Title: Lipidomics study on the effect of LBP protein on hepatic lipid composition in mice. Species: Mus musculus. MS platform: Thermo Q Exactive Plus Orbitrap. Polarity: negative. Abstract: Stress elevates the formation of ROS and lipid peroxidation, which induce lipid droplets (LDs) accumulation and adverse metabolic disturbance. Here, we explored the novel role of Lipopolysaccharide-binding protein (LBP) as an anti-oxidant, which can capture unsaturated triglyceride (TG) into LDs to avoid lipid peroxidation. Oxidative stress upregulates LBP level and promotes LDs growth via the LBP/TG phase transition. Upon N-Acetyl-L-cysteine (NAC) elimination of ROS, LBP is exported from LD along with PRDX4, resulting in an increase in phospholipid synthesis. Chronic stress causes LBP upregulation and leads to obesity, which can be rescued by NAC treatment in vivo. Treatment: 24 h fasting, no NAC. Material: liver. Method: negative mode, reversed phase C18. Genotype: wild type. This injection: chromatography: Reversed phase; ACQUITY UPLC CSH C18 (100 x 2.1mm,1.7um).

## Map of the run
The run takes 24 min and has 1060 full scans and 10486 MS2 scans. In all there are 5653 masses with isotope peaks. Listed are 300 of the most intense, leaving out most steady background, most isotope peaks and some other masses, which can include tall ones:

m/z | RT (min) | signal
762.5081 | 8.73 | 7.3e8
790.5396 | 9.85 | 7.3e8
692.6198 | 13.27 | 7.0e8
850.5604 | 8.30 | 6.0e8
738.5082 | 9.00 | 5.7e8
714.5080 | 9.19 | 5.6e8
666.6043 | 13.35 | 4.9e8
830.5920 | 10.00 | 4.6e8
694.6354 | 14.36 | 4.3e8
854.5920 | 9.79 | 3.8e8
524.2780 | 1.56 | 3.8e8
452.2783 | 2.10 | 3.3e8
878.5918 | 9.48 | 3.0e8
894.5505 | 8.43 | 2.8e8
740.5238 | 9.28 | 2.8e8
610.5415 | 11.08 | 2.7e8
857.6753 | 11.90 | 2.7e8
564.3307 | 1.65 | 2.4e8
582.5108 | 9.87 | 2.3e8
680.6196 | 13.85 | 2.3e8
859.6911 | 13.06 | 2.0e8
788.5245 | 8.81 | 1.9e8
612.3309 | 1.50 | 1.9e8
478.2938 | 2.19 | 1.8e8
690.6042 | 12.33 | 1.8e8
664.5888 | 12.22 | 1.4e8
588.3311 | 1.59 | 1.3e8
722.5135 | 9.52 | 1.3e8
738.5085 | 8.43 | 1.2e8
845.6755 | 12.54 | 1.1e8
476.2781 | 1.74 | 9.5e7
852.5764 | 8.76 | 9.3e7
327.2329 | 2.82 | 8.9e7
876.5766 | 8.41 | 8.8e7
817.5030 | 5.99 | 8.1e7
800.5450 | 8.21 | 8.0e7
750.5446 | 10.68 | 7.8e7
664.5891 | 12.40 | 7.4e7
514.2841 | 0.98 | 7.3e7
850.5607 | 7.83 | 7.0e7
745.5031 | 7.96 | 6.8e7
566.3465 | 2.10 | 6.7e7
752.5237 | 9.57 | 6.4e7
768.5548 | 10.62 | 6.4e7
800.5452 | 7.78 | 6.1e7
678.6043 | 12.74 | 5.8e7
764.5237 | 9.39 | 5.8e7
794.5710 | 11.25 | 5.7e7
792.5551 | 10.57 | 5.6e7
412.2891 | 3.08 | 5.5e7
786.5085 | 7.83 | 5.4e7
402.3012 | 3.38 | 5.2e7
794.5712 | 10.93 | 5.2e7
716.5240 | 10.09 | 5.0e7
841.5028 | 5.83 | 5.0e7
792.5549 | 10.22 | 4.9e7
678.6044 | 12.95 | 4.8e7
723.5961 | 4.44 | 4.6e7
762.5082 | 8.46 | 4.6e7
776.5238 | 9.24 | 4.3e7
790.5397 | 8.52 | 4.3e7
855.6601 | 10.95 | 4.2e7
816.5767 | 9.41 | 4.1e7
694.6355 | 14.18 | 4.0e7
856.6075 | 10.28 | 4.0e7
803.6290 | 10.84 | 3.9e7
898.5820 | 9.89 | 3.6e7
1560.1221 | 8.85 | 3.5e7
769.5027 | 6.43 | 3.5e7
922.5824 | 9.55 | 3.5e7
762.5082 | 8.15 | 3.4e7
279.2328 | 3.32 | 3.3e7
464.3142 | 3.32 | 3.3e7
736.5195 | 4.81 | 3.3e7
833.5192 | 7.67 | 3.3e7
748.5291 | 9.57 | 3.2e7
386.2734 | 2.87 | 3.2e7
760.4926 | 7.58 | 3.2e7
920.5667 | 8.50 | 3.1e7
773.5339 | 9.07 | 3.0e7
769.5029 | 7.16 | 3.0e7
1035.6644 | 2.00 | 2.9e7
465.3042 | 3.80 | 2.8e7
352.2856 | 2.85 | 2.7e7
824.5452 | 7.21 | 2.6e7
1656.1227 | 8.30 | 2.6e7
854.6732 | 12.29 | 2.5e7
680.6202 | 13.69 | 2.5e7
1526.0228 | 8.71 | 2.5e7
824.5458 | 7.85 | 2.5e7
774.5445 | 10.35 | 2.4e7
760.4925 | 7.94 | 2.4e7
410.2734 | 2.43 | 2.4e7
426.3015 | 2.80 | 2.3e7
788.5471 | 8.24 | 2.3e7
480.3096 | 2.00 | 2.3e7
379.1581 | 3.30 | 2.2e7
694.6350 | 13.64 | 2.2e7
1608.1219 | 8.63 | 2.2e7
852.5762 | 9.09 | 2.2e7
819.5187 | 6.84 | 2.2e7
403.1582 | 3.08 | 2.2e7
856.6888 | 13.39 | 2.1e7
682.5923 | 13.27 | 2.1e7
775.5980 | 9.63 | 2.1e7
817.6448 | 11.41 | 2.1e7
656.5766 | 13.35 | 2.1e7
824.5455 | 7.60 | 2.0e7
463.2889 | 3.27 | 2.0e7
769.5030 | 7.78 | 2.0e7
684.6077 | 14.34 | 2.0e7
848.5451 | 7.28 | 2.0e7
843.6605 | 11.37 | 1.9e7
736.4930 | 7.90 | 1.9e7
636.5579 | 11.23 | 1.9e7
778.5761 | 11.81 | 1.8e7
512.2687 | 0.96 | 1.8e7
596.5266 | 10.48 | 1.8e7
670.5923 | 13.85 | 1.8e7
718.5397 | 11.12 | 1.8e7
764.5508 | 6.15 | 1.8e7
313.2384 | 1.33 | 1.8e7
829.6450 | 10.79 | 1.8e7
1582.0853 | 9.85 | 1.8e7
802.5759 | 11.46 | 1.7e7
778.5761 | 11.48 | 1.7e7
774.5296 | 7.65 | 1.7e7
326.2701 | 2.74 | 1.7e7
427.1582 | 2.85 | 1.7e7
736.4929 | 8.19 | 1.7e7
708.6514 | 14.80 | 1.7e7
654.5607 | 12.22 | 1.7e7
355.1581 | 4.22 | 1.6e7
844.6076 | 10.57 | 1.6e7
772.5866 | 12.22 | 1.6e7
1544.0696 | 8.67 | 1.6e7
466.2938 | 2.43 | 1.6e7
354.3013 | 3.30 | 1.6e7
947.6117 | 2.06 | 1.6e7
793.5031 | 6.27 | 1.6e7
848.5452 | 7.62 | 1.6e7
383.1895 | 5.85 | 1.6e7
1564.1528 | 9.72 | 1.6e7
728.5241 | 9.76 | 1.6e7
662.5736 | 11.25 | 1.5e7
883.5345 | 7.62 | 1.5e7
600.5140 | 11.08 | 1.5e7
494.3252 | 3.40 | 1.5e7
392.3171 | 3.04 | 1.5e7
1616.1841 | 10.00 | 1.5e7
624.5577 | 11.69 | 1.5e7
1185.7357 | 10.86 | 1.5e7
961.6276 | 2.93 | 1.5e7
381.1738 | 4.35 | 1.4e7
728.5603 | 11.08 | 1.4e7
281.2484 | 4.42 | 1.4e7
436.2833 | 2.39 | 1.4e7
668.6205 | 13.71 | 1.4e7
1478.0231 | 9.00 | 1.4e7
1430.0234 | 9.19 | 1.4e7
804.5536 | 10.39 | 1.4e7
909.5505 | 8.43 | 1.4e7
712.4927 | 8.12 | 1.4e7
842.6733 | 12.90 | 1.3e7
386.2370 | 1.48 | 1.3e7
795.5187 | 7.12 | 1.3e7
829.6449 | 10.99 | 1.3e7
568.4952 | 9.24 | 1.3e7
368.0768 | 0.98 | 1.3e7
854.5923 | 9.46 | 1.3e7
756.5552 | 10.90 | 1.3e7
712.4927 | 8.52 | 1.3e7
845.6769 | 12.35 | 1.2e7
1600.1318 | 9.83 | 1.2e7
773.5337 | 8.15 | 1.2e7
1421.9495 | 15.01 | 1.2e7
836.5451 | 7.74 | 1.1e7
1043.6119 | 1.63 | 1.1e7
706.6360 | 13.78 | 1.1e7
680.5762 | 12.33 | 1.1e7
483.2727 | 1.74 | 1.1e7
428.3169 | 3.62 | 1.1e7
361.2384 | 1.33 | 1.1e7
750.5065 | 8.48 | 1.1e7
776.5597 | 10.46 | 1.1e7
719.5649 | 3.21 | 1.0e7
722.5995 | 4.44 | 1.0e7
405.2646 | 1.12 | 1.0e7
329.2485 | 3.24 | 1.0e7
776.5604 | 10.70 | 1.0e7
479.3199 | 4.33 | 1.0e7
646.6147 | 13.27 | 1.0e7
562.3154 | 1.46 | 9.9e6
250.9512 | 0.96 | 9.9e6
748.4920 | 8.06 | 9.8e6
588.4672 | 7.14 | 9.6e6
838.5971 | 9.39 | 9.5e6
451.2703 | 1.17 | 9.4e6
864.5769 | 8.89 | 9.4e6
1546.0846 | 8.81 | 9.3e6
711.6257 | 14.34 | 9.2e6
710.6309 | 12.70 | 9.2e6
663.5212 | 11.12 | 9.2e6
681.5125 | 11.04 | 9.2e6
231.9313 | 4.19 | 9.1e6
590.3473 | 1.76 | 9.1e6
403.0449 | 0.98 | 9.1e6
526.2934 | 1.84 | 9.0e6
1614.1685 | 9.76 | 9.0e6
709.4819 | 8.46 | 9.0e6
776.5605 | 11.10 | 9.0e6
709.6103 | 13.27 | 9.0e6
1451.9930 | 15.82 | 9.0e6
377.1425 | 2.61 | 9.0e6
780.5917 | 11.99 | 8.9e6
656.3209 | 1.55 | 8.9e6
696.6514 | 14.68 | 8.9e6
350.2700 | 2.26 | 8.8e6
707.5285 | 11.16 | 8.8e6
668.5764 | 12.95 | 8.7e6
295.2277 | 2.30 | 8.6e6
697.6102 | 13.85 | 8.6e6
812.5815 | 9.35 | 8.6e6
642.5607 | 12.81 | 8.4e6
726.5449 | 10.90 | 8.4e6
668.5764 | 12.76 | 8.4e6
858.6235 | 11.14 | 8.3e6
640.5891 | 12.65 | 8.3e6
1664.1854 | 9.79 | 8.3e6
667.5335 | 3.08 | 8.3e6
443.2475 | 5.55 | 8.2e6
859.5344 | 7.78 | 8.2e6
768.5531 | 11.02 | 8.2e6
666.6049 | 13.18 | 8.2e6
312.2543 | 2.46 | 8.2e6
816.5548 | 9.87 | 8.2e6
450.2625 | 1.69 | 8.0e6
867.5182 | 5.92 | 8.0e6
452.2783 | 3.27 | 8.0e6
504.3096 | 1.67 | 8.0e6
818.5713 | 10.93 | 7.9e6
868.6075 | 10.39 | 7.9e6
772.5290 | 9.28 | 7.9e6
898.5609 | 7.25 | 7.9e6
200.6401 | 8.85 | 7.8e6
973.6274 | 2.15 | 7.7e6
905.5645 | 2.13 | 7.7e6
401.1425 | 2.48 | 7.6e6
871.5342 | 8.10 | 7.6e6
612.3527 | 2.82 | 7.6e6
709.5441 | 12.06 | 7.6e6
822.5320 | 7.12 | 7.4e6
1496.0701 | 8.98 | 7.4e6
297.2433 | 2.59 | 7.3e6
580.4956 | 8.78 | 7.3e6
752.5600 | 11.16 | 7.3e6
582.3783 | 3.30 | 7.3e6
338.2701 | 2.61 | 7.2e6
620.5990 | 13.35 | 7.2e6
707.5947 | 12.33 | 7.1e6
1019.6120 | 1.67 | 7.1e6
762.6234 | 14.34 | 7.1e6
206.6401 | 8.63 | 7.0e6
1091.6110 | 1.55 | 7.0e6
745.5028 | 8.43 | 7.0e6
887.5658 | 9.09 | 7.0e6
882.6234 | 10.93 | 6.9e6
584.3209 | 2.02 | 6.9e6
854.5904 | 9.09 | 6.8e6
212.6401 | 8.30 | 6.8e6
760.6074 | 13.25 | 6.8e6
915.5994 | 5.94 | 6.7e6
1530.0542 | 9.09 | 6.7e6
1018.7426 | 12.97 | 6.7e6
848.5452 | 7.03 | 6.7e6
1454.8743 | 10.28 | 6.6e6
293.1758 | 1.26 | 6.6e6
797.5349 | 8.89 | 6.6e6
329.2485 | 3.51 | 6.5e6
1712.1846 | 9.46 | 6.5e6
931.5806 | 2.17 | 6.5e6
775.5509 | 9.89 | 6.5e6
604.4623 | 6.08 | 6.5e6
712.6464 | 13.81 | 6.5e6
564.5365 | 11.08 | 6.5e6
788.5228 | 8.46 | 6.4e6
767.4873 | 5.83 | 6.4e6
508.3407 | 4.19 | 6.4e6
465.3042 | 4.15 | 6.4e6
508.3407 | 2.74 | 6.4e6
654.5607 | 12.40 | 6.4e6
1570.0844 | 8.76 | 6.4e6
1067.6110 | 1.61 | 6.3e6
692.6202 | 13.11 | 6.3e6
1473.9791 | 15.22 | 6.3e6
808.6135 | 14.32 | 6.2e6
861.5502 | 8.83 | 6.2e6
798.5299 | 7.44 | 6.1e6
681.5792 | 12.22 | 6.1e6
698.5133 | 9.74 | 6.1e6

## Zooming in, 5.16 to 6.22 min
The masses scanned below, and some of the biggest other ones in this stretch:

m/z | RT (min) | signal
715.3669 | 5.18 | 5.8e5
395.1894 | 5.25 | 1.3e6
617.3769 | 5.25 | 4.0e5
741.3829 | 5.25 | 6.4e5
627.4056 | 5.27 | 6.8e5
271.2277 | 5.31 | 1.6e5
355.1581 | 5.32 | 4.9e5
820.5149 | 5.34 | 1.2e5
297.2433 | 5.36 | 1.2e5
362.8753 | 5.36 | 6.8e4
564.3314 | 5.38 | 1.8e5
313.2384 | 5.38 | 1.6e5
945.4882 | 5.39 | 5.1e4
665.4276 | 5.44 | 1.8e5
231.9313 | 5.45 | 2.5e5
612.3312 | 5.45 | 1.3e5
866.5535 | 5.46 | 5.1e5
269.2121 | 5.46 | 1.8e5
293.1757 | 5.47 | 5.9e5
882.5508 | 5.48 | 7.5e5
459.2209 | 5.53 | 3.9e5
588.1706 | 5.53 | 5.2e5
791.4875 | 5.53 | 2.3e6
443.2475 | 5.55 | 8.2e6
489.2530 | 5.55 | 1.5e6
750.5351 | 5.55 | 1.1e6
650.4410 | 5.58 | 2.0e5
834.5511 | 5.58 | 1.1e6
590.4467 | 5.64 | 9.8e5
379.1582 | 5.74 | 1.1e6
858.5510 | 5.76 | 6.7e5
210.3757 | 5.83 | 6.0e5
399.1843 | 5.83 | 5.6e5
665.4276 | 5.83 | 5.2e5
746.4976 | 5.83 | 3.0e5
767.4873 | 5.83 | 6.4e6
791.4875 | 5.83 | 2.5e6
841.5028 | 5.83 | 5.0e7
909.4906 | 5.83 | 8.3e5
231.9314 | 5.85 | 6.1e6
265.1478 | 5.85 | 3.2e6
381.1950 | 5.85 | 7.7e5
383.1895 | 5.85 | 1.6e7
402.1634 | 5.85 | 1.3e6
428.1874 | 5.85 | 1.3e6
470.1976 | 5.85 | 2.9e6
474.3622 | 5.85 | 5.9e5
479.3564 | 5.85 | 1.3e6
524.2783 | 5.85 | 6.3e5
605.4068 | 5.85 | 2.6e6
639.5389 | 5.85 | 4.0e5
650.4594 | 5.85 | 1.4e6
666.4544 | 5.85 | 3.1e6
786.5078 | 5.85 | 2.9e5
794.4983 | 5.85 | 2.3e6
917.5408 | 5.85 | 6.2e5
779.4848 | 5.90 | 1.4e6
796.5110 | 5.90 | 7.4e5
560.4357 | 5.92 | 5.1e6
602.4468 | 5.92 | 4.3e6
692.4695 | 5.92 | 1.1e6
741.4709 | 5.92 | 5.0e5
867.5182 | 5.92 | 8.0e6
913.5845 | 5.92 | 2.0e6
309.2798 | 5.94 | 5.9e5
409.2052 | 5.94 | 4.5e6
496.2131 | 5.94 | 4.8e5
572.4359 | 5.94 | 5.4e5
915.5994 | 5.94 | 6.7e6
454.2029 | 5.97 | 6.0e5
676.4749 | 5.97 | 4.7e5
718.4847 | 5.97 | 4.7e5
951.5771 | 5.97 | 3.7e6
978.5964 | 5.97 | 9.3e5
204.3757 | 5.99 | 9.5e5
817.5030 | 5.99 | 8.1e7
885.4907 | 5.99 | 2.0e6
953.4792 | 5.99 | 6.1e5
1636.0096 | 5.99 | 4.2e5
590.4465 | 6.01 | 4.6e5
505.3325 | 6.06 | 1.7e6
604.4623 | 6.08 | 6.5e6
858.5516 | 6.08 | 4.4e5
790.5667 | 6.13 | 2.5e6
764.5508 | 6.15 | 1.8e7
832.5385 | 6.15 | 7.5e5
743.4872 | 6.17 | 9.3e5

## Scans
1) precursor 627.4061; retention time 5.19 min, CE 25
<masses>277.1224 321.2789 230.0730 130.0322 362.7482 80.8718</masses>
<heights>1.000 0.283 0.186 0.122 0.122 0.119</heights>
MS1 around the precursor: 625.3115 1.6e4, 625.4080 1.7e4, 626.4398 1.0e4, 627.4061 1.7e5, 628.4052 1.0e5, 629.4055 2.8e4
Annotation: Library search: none. Tentative formulas, best first: C41H55O5-, score 0.73. Assuming C41H55O5-: assigned product ions: 321.2789 C21H37O2-, 277.1224 C19H17O2-.

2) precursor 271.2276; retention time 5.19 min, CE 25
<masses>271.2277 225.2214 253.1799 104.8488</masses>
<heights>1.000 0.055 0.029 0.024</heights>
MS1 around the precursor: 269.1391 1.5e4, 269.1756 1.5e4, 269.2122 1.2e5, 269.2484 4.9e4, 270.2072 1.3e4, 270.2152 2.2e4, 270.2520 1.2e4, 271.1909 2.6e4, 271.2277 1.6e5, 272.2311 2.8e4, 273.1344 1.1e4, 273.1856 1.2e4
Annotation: Ion formula C16H31O3-; adduct and structure open. Likely class: Fatty Acyls.
Peak formulas, by exact mass:
- m/z 225.2214 C15H29O- (CH2O2 lost)
- m/z 271.2277 precursor

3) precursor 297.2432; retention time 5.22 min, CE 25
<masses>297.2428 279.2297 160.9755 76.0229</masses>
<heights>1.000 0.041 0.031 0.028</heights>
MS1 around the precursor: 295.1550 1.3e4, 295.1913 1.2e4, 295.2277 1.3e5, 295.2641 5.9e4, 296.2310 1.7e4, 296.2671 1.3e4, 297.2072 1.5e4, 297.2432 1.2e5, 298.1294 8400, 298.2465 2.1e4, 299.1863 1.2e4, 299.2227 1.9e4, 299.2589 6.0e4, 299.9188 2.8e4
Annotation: Best ion formula, uncertain: C18H33O3-.

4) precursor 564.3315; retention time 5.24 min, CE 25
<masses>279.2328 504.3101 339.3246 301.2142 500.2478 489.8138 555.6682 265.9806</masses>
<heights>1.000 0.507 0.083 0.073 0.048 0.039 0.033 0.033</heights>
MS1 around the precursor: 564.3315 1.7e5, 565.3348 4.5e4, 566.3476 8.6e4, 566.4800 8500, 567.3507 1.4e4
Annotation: [M+HCOO]- of LPC 18:2, C26H50NO7P (rule-based lipid annotation).
Peak formulas, by exact mass:
- m/z 279.2328 C18H31O2-
- m/z 504.3101 C25H47NO7P- (C2H4O2 lost)

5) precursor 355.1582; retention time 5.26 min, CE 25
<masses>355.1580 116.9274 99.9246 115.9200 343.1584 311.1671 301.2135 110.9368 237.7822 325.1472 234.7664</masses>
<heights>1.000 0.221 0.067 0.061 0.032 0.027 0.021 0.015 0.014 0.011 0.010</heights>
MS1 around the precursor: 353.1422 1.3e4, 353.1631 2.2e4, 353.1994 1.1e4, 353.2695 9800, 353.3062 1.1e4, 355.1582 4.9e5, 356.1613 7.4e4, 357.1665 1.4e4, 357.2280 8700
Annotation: Reads as iron adduct ion (FeC17H31O4-).

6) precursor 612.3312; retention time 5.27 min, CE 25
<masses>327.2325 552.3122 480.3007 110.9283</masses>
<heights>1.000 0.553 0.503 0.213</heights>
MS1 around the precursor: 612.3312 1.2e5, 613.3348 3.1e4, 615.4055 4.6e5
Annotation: A weak lead: LPC 22:6, C30H50NO7P, [M+HCOO]-.
Peak formulas, by exact mass:
- m/z 327.2325 C22H31O2-
- m/z 480.3007 C27H45O5P-•

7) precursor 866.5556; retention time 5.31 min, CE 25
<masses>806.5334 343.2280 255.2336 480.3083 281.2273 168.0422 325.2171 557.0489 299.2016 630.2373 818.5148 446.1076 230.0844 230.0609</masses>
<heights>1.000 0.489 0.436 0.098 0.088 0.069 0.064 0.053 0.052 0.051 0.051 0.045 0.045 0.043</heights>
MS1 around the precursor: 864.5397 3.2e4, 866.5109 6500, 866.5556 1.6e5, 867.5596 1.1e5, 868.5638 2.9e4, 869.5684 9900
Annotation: [M+HCOO]- of PC 38:6;O, C46H80NO9P.
Peak formulas, by exact mass:
- m/z 168.0422 C4H11NO4P-
- m/z 255.2336 C16H31O2-
- m/z 281.2273 C21H29-
- m/z 299.2016 C20H27O2-
- m/z 325.2171 C22H29O2-
- m/z 343.2280 C22H31O3-
- m/z 480.3083 C23H47NO7P-
- m/z 806.5334 C45H77NO9P- (C2H4O2 lost)

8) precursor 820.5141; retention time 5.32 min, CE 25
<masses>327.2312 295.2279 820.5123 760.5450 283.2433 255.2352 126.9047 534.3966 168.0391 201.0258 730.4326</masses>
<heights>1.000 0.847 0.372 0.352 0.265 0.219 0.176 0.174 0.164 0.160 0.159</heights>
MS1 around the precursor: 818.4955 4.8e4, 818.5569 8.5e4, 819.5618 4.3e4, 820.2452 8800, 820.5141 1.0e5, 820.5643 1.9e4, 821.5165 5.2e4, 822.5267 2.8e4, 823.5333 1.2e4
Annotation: Best ion formula, uncertain: C45H75NO10P-. Likely class: Glycerophospholipids.
Peak formulas, by exact mass:
- m/z 283.2433 C21H31-
- m/z 295.2279 C18H31O3-
- m/z 327.2312 C15H36O5P-
- m/z 820.5123 precursor

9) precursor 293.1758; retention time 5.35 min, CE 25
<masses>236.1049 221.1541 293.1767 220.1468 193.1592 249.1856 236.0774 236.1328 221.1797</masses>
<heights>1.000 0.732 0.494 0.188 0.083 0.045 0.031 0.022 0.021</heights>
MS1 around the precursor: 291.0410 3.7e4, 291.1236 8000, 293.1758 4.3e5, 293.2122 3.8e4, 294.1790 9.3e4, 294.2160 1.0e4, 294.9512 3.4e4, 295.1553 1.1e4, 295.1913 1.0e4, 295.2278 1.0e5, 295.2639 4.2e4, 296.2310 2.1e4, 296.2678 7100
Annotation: Ion formula C17H25O4-; adduct and structure open.
Peak formulas, by exact mass:
- m/z 193.1592 C13H21O-
- m/z 220.1468 C14H20O2-•
- m/z 221.1541 C14H21O2- (C3H4O2 lost)
- m/z 236.1049 C13H16O4-•
- m/z 249.1856 C16H25O2- (CO2 lost)
- m/z 293.1767 precursor

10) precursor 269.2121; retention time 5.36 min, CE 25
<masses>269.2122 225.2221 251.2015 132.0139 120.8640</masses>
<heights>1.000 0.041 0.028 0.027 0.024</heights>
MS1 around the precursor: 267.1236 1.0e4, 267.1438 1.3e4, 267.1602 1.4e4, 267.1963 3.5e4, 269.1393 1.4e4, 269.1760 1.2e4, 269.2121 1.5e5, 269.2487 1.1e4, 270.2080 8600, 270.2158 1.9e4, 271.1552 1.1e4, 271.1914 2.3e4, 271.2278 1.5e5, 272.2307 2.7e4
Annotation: Ion formula C16H29O3-; adduct and structure open.
Peak formulas, by exact mass:
- m/z 225.2221 C15H29O- (CO2 lost)
- m/z 251.2015 C16H27O2- (H2O lost)
- m/z 269.2122 precursor

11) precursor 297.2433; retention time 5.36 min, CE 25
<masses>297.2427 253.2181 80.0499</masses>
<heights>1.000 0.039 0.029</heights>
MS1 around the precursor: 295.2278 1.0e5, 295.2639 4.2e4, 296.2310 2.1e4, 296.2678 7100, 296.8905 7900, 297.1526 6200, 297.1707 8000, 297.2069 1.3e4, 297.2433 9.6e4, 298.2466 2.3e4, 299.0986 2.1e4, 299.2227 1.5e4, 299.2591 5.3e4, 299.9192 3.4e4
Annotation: Best ion formula, uncertain: C18H33O3-. A better scan would help confirm this.

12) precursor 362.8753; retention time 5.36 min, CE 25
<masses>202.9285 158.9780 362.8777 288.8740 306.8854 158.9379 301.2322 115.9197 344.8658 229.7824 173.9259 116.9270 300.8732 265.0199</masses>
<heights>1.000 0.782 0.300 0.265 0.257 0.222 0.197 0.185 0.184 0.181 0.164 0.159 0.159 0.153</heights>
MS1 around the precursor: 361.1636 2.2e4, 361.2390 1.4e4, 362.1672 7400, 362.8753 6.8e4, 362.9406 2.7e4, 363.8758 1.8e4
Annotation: Reads as inorganic or metal-containing ion.

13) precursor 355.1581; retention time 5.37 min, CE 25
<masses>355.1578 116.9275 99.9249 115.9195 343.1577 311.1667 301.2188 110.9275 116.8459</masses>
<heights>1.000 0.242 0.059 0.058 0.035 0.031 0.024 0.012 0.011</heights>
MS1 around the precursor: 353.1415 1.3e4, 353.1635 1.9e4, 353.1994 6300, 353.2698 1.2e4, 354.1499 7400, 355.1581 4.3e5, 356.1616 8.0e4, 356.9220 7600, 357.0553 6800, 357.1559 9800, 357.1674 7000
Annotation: Reads as iron adduct ion (FeC17H31O4-).

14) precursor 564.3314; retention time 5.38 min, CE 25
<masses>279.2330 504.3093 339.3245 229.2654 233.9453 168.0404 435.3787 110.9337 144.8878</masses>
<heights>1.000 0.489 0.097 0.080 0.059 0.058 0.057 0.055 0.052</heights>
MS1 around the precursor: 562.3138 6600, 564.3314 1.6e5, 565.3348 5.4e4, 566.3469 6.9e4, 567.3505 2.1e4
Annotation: Fragments are those of a lysophosphatidylcholine. Mass fits LPC 18:2, C26H50NO7P, as [M+HCOO]-.
Peak formulas, by exact mass:
- m/z 279.2330 C18H31O2-
- m/z 504.3093 C25H47NO7P- (C2H4O2 lost)

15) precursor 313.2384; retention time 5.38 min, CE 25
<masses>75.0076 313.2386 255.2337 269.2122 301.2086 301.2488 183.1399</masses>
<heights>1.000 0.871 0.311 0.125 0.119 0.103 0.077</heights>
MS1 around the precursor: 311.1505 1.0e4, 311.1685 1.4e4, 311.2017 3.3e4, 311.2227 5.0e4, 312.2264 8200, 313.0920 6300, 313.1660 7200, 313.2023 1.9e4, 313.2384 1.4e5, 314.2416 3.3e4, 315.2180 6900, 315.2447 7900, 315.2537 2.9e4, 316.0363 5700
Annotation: Ion C18H33O4-, likely [M-H]- of C18H34O4; structure open.

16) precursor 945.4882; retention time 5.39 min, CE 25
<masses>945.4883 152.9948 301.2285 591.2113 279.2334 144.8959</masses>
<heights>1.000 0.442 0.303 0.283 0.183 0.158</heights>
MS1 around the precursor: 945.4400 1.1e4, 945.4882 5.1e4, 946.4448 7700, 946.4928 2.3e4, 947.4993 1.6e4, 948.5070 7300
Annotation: [M+Na-2H]- of C45H82O15P2: DLCL 36:4, CCCCCC=CC=CCCCCCCCCC(=O)OCC(O)COP(=O)(O)OCC(O)COP(=O)(O)OCC(O)COC(=O)CCCCCCCCC=CC=CCCCCC, or an isomer much like it. Likely class: Glycerophospholipids. This ion alone may not settle the call.
Peak formulas, by exact mass:
- m/z 279.2334 C18H31O2-
- m/z 945.4883 precursor

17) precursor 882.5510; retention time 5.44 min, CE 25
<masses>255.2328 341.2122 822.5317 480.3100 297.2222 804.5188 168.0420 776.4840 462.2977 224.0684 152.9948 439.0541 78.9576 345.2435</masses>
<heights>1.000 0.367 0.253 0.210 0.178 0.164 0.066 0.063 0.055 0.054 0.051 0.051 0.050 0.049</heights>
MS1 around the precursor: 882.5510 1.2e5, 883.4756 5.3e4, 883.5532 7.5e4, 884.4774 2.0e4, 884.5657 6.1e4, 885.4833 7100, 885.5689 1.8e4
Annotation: Ion C47H81NO12P-, likely [M+HCOO]- of C46H80NO10P; structure open.
Peak formulas, by exact mass:
- m/z 152.9948 C3H6O5P-
- m/z 168.0420 C4H11NO4P-
- m/z 224.0684 C7H15NO5P-
- m/z 255.2328 C16H31O2-
- m/z 297.2222 C21H29O-
- m/z 341.2122 C22H29O3-
- m/z 345.2435 C22H33O3-
- m/z 462.2977 C23H45NO6P-
- m/z 804.5188 C45H75NO9P- (C2H6O3 lost)

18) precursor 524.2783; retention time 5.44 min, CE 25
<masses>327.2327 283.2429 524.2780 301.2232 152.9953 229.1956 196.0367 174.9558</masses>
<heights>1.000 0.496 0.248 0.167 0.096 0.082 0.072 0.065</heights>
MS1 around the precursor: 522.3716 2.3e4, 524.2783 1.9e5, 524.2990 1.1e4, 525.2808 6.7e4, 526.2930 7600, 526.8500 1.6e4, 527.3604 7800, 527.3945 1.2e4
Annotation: Level 3: LPE 22:6 | C27H44NO7P | [M-H]-. Double-bond position and branching are not determined.
Peak formulas, by exact mass:
- m/z 152.9953 C3H6O5P-
- m/z 229.1956 C17H25-
- m/z 283.2429 C21H31-
- m/z 327.2327 C22H31O2-
- m/z 524.2780 precursor

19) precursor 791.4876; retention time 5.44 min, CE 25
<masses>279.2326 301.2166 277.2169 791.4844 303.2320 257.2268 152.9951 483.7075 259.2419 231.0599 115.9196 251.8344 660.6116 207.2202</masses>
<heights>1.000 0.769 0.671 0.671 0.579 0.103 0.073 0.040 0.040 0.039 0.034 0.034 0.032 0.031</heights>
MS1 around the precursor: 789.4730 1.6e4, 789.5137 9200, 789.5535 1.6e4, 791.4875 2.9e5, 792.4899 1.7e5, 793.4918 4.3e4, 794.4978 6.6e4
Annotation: [M-H]- of PG 38:7, C44H73O10P (rule-based lipid annotation).
Peak formulas, by exact mass:
- m/z 152.9951 C3H6O5P-
- m/z 257.2268 C19H29-
- m/z 277.2169 C18H29O2-
- m/z 279.2326 C18H31O2-
- m/z 301.2166 C20H29O2-
- m/z 303.2320 C20H31O2-
- m/z 791.4844 precursor

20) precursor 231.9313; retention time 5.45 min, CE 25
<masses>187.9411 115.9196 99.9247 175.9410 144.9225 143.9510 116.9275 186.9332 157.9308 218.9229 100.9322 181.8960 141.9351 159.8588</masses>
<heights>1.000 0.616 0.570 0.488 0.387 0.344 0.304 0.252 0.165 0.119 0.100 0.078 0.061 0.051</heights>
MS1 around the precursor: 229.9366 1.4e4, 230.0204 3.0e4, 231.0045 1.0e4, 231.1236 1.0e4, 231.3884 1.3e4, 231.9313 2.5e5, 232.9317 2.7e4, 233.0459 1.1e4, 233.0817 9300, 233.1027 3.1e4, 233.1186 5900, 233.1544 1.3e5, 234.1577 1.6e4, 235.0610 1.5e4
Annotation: Reads as inorganic or metal-containing ion.

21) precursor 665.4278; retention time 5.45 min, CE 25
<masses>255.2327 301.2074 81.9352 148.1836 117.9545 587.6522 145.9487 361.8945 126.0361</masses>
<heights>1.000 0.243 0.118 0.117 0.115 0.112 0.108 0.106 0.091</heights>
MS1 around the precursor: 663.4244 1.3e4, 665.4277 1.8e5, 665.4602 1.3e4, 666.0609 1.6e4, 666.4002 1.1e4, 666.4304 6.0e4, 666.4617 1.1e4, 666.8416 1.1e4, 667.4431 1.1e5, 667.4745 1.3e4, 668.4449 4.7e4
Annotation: Best ion formula, uncertain: C37H61O10-. A better scan would help confirm this.
Peak formulas, by exact mass:
- m/z 255.2327 C16H31O2-

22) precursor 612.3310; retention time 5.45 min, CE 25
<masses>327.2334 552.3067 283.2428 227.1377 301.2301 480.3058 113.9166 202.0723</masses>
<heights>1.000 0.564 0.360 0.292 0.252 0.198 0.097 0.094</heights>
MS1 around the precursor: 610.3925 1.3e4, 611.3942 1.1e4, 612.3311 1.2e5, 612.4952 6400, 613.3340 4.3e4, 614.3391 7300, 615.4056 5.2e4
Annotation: Fragments are those of a lysophosphatidylcholine. Mass fits LPC 22:6, C30H50NO7P, as [M+HCOO]-. Double-bond position and branching are not determined.
Peak formulas, by exact mass:
- m/z 202.0723 C8H12NO5-
- m/z 283.2428 C21H31-
- m/z 327.2334 C22H31O2-

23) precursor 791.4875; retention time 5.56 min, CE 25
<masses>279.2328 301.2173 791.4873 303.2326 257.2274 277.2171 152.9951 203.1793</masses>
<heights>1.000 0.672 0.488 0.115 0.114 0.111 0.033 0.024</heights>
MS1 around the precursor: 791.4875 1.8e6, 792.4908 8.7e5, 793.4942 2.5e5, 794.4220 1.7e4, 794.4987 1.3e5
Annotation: Lipid: PG 18:2_20:5 (C44H73O10P, [M-H]-). Double-bond positions are not determined.
Peak formulas, by exact mass:
- m/z 257.2274 C19H29-
- m/z 277.2171 C18H29O2-
- m/z 279.2328 C18H31O2-
- m/z 301.2173 C20H29O2-
- m/z 303.2326 C20H31O2-
- m/z 791.4873 precursor

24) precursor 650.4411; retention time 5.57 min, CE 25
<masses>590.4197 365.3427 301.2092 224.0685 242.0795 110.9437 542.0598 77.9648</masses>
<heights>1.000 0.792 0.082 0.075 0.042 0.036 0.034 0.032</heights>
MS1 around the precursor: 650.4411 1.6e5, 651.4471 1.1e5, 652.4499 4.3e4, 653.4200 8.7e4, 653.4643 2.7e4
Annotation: LPC 24:1, C32H64NO7P, [M+HCOO]-; lysophosphatidylcholine by its class-specific fragments. The chain is known only by its carbons and double bonds.
Peak formulas, by exact mass:
- m/z 224.0685 C7H15NO5P-
- m/z 242.0795 C7H17NO6P-
- m/z 365.3427 C24H45O2-
- m/z 590.4197 C31H61NO7P- (C2H4O2 lost)

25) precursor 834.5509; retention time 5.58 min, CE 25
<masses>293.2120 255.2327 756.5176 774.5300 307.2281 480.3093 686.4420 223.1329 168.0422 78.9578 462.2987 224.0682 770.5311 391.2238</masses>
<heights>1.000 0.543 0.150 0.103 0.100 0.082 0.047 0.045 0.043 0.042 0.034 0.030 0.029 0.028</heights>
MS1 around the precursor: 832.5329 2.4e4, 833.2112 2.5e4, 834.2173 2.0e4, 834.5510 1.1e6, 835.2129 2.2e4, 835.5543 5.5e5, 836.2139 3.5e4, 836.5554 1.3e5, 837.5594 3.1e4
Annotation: [M+HCOO]- of C42H80NO10P. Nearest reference: PC 34:2;O2; the fit is partial.
Peak formulas, by exact mass:
- m/z 168.0422 C4H11NO4P-
- m/z 223.1329 C13H19O3-
- m/z 224.0682 C7H15NO5P-
- m/z 255.2327 C16H31O2-
- m/z 293.2120 C18H29O3-
- m/z 307.2281 C19H31O3-
- m/z 462.2987 C23H45NO6P-
- m/z 480.3093 C23H47NO7P-

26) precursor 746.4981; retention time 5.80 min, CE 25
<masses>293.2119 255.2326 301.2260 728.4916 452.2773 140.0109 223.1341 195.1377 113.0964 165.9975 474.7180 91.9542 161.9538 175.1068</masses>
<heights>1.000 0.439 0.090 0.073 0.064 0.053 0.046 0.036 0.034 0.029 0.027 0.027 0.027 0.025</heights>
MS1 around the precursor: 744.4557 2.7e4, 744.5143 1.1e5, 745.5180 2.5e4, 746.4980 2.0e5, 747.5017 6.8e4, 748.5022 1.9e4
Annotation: [M-H]- of PE 34:2;O2, C39H74NO10P.
Peak formulas, by exact mass:
- m/z 140.0109 C2H7NO4P-
- m/z 223.1341 C13H19O3-
- m/z 255.2326 C16H31O2-
- m/z 293.2119 C18H29O3-
- m/z 452.2773 C21H43NO7P-

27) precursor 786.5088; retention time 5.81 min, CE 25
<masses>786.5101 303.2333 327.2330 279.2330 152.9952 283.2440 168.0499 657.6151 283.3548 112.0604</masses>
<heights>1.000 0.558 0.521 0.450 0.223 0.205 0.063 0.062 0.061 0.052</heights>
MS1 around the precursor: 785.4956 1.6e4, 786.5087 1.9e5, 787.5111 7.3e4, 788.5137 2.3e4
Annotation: Ion C45H73NO8P-, likely [M-H]- of C45H74NO8P; structure open.
Peak formulas, by exact mass:
- m/z 152.9952 C3H6O5P-
- m/z 279.2330 C18H31O2-
- m/z 303.2333 C20H31O2-
- m/z 327.2330 C22H31O2-
- m/z 786.5101 precursor

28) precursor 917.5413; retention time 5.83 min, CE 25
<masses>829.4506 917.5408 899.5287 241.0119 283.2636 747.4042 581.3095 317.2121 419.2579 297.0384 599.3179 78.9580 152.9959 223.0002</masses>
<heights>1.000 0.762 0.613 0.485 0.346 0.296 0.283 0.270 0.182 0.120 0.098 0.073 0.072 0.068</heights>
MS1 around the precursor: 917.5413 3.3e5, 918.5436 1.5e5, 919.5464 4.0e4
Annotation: [M-H]- of PI 38:4;O2, C47H83O15P.
Peak formulas, by exact mass:
- m/z 152.9959 C3H6O5P-
- m/z 223.0002 C6H8O7P-
- m/z 241.0119 C6H10O8P-
- m/z 283.2636 C18H35O2-
- m/z 297.0384 C9H14O9P-
- m/z 317.2121 C20H29O3-
- m/z 419.2579 C28H35O3-
- m/z 581.3095 C27H50O11P-
- m/z 599.3179 C27H52O12P-
- m/z 829.4506 C42H70O14P- (C5H12O lost)
- m/z 899.5287 C47H80O14P- (H2O lost)
- m/z 917.5408 precursor

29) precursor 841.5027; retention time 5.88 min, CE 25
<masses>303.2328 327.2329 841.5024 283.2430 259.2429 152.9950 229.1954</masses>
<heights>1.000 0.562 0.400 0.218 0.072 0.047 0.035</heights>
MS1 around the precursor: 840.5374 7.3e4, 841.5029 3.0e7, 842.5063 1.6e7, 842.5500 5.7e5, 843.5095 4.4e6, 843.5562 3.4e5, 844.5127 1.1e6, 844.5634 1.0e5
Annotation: [M-H]- of PG 20:4_22:6, C48H75O10P (rule-based lipid annotation). Chain lengths come from the fragments; sn-positions and double-bond positions are open.
Peak formulas, by exact mass:
- m/z 152.9950 C3H6O5P-
- m/z 259.2429 C19H31-
- m/z 283.2430 C21H31-
- m/z 303.2328 C20H31O2-
- m/z 327.2329 C22H31O2-
- m/z 841.5024 precursor

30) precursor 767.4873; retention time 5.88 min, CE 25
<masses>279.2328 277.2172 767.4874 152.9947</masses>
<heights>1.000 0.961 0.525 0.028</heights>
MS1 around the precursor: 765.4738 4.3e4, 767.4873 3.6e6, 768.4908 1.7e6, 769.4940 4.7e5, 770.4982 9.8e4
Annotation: The fragments point to phosphatidylglycerol (or its isomer BMP): PG 18:2_18:3, C42H73O10P, [M-H]-. Chain lengths come from the fragments; sn-positions and double-bond positions are open.
Peak formulas, by exact mass:
- m/z 277.2172 C18H29O2-
- m/z 279.2328 C18H31O2-
- m/z 767.4874 precursor

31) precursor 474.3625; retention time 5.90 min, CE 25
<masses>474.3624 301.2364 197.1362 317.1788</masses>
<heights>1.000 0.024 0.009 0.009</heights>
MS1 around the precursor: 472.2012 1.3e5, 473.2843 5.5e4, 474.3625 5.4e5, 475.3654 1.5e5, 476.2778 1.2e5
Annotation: Best ion formula, uncertain: C26H52NO4S-.

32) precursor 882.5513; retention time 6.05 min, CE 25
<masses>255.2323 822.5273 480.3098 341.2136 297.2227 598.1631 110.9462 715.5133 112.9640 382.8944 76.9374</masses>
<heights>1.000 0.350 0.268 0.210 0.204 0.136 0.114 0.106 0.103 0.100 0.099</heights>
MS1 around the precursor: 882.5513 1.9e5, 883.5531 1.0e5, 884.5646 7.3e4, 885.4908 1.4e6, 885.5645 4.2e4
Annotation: Best ion formula, uncertain: C47H81NO12P-. A better scan would help confirm this.
Peak formulas, by exact mass:
- m/z 255.2323 C16H31O2-
- m/z 297.2227 C21H29O-
- m/z 341.2136 C25H27N-•
- m/z 480.3098 C23H47NO7P-
- m/z 822.5273 C45H77NO10P- (C2H4O2 lost)

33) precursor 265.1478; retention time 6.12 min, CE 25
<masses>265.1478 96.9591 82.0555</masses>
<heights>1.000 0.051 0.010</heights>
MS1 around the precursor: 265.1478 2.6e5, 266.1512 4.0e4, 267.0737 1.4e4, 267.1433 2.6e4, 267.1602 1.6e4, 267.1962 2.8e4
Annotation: Ion C12H25O4S-, likely [M-H]- of C12H26O4S; structure open. A better scan would help confirm this.
Chance of each structure for C12H26O4S [M-H]-:
- 0.28 Dodecyl sulfate, CCCCCCCCCCCCOS(=O)(=O)O
- 0.72 other
Peak formulas, by exact mass:
- m/z 96.9591 HO4S-
- m/z 265.1478 precursor

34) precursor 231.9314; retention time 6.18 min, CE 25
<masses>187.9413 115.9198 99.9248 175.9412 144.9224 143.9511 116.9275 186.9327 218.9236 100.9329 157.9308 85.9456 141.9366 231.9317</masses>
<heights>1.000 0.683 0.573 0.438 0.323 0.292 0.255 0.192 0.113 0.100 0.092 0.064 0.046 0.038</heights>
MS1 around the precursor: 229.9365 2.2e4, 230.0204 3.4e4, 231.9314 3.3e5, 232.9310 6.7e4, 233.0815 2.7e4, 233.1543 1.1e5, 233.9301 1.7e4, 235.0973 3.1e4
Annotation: Reads as inorganic or metal-containing ion.

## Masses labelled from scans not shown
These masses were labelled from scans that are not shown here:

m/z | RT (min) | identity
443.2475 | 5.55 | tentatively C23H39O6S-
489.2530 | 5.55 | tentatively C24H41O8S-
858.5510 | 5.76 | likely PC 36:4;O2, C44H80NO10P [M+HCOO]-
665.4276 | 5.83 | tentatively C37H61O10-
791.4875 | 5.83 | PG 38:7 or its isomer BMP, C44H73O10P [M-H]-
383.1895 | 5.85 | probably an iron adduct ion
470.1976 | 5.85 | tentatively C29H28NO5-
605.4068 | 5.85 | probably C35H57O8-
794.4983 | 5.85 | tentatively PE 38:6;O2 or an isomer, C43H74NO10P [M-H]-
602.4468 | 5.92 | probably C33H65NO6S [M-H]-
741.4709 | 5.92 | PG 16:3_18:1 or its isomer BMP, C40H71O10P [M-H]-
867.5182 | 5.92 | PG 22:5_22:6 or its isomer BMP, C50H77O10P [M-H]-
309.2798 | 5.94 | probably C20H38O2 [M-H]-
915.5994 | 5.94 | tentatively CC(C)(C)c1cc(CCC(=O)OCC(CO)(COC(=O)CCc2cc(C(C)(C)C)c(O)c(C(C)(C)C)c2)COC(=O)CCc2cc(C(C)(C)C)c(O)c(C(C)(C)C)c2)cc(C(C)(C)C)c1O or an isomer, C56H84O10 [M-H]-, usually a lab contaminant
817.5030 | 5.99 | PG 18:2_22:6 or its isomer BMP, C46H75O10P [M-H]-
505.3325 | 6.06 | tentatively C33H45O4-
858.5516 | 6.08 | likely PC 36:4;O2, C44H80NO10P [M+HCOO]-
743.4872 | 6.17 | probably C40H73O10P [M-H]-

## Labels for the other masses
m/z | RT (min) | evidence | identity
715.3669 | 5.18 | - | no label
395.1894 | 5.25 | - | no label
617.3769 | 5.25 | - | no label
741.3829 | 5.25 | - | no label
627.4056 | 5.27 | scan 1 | no label
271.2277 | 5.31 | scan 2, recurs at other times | C16H31O3- (perhaps background, or a peak's tail)
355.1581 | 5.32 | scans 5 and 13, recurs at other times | probably an iron adduct ion (perhaps background, or a peak's tail)
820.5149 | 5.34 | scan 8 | tentatively C45H75NO10P-
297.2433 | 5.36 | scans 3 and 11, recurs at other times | tentatively C18H33O3- (perhaps background, or a peak's tail)
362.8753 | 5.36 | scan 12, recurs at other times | probably an inorganic or metal-containing ion (perhaps background, or a peak's tail)
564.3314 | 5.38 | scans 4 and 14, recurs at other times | LPC 18:2, C26H50NO7P [M+HCOO]- (perhaps background, or a peak's tail)
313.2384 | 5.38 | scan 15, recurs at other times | probably C18H34O4 [M-H]- (perhaps background, or a peak's tail)
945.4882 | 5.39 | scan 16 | likely DLCL 36:4 or an isomer, C45H82O15P2 [M+Na-2H]-
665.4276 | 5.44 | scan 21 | tentatively C37H61O10-
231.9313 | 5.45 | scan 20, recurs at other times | probably an inorganic or metal-containing ion (perhaps background, or a peak's tail)
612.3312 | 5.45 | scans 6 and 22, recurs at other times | LPC 22:6, C30H50NO7P [M+HCOO]- (perhaps background, or a peak's tail)
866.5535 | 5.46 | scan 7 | PC 38:6;O, C46H80NO9P [M+HCOO]-
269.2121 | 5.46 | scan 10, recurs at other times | C16H29O3- (perhaps background, or a peak's tail)
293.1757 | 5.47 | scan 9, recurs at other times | C17H25O4- (perhaps background, or a peak's tail)
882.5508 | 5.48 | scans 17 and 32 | probably C46H80NO10P [M+HCOO]-
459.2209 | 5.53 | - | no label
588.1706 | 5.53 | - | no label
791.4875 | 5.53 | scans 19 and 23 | PG 38:7 or its isomer BMP, C44H73O10P [M-H]-
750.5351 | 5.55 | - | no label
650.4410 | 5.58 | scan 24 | LPC 24:1, C32H64NO7P [M+HCOO]-
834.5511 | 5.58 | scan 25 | tentatively PC 34:2;O2 or an isomer, C42H80NO10P [M+HCOO]-
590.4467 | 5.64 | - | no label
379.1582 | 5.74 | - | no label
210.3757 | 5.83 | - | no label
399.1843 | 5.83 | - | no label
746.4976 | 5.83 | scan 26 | PE 34:2;O2, C39H74NO10P [M-H]-
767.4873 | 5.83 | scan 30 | PG 18:2_18:3 or its isomer BMP, C42H73O10P [M-H]-
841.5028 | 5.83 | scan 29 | PG 20:4_22:6 or its isomer BMP, C48H75O10P [M-H]-
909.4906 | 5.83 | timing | probably [M-H+HCOONa]- of the molecule that gives 841.5028 (PG 20:4_22:6 or its isomer BMP)
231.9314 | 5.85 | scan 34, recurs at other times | probably an inorganic or metal-containing ion (perhaps background, or a peak's tail)
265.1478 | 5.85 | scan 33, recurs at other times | probably C12H26O4S [M-H]- (perhaps background, or a peak's tail)
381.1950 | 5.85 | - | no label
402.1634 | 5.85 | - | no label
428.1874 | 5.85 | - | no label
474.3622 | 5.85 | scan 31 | tentatively C26H52NO4S-
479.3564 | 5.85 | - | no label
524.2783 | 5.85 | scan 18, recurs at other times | LPE 22:6, C27H44NO7P [M-H]- (perhaps background, or a peak's tail)
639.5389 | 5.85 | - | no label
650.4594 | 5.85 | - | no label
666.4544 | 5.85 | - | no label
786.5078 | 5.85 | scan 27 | probably C45H74NO8P [M-H]-
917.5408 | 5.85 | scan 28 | PI 38:4;O2, C47H83O15P [M-H]-
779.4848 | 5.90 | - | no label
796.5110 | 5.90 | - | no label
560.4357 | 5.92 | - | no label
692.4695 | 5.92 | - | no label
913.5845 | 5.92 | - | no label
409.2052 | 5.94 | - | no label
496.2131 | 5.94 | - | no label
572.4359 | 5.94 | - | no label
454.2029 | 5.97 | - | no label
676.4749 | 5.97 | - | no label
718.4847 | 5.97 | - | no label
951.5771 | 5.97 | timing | probably [M+Cl]- of the molecule that gives 915.5994 (C56H84O10), usually a lab contaminant
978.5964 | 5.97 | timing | probably [M+NO3]- of the molecule that gives 915.5994 (C56H84O10), usually a lab contaminant
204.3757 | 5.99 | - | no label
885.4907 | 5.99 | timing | probably [M-H+HCOONa]- of the molecule that gives 817.5030 (PG 18:2_22:6 or its isomer BMP)
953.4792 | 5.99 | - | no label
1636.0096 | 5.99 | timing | probably [2M-H]- of the molecule that gives 817.5030 (PG 18:2_22:6 or its isomer BMP)
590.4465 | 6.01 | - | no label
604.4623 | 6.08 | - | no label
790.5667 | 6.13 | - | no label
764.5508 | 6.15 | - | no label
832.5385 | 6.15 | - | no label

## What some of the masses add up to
- At 5.83 min, 2 masses probably come from one molecule, PG 20:4_22:6 or its isomer BMP (C48H75O10P): 841.5028 [M-H]- and 909.4906 [M-H+HCOONa]-.
- At 5.94 min, 3 masses probably come from one molecule, tentatively CC(C)(C)c1cc(CCC(=O)OCC(CO)(COC(=O)CCc2cc(C(C)(C)C)c(O)c(C(C)(C)C)c2)COC(=O)CCc2cc(C(C)(C)C)c(O)c(C(C)(C)C)c2)cc(C(C)(C)C)c1O or an isomer (C56H84O10), usually a lab contaminant: 915.5994 [M-H]-, 951.5771 [M+Cl]- and 978.5964 [M+NO3]-.
- At 5.99 min, 3 masses probably come from one molecule, PG 18:2_22:6 or its isomer BMP (C46H75O10P): 817.5030 [M-H]-, 885.4907 [M-H+HCOONa]- and 1636.0096 [2M-H]-.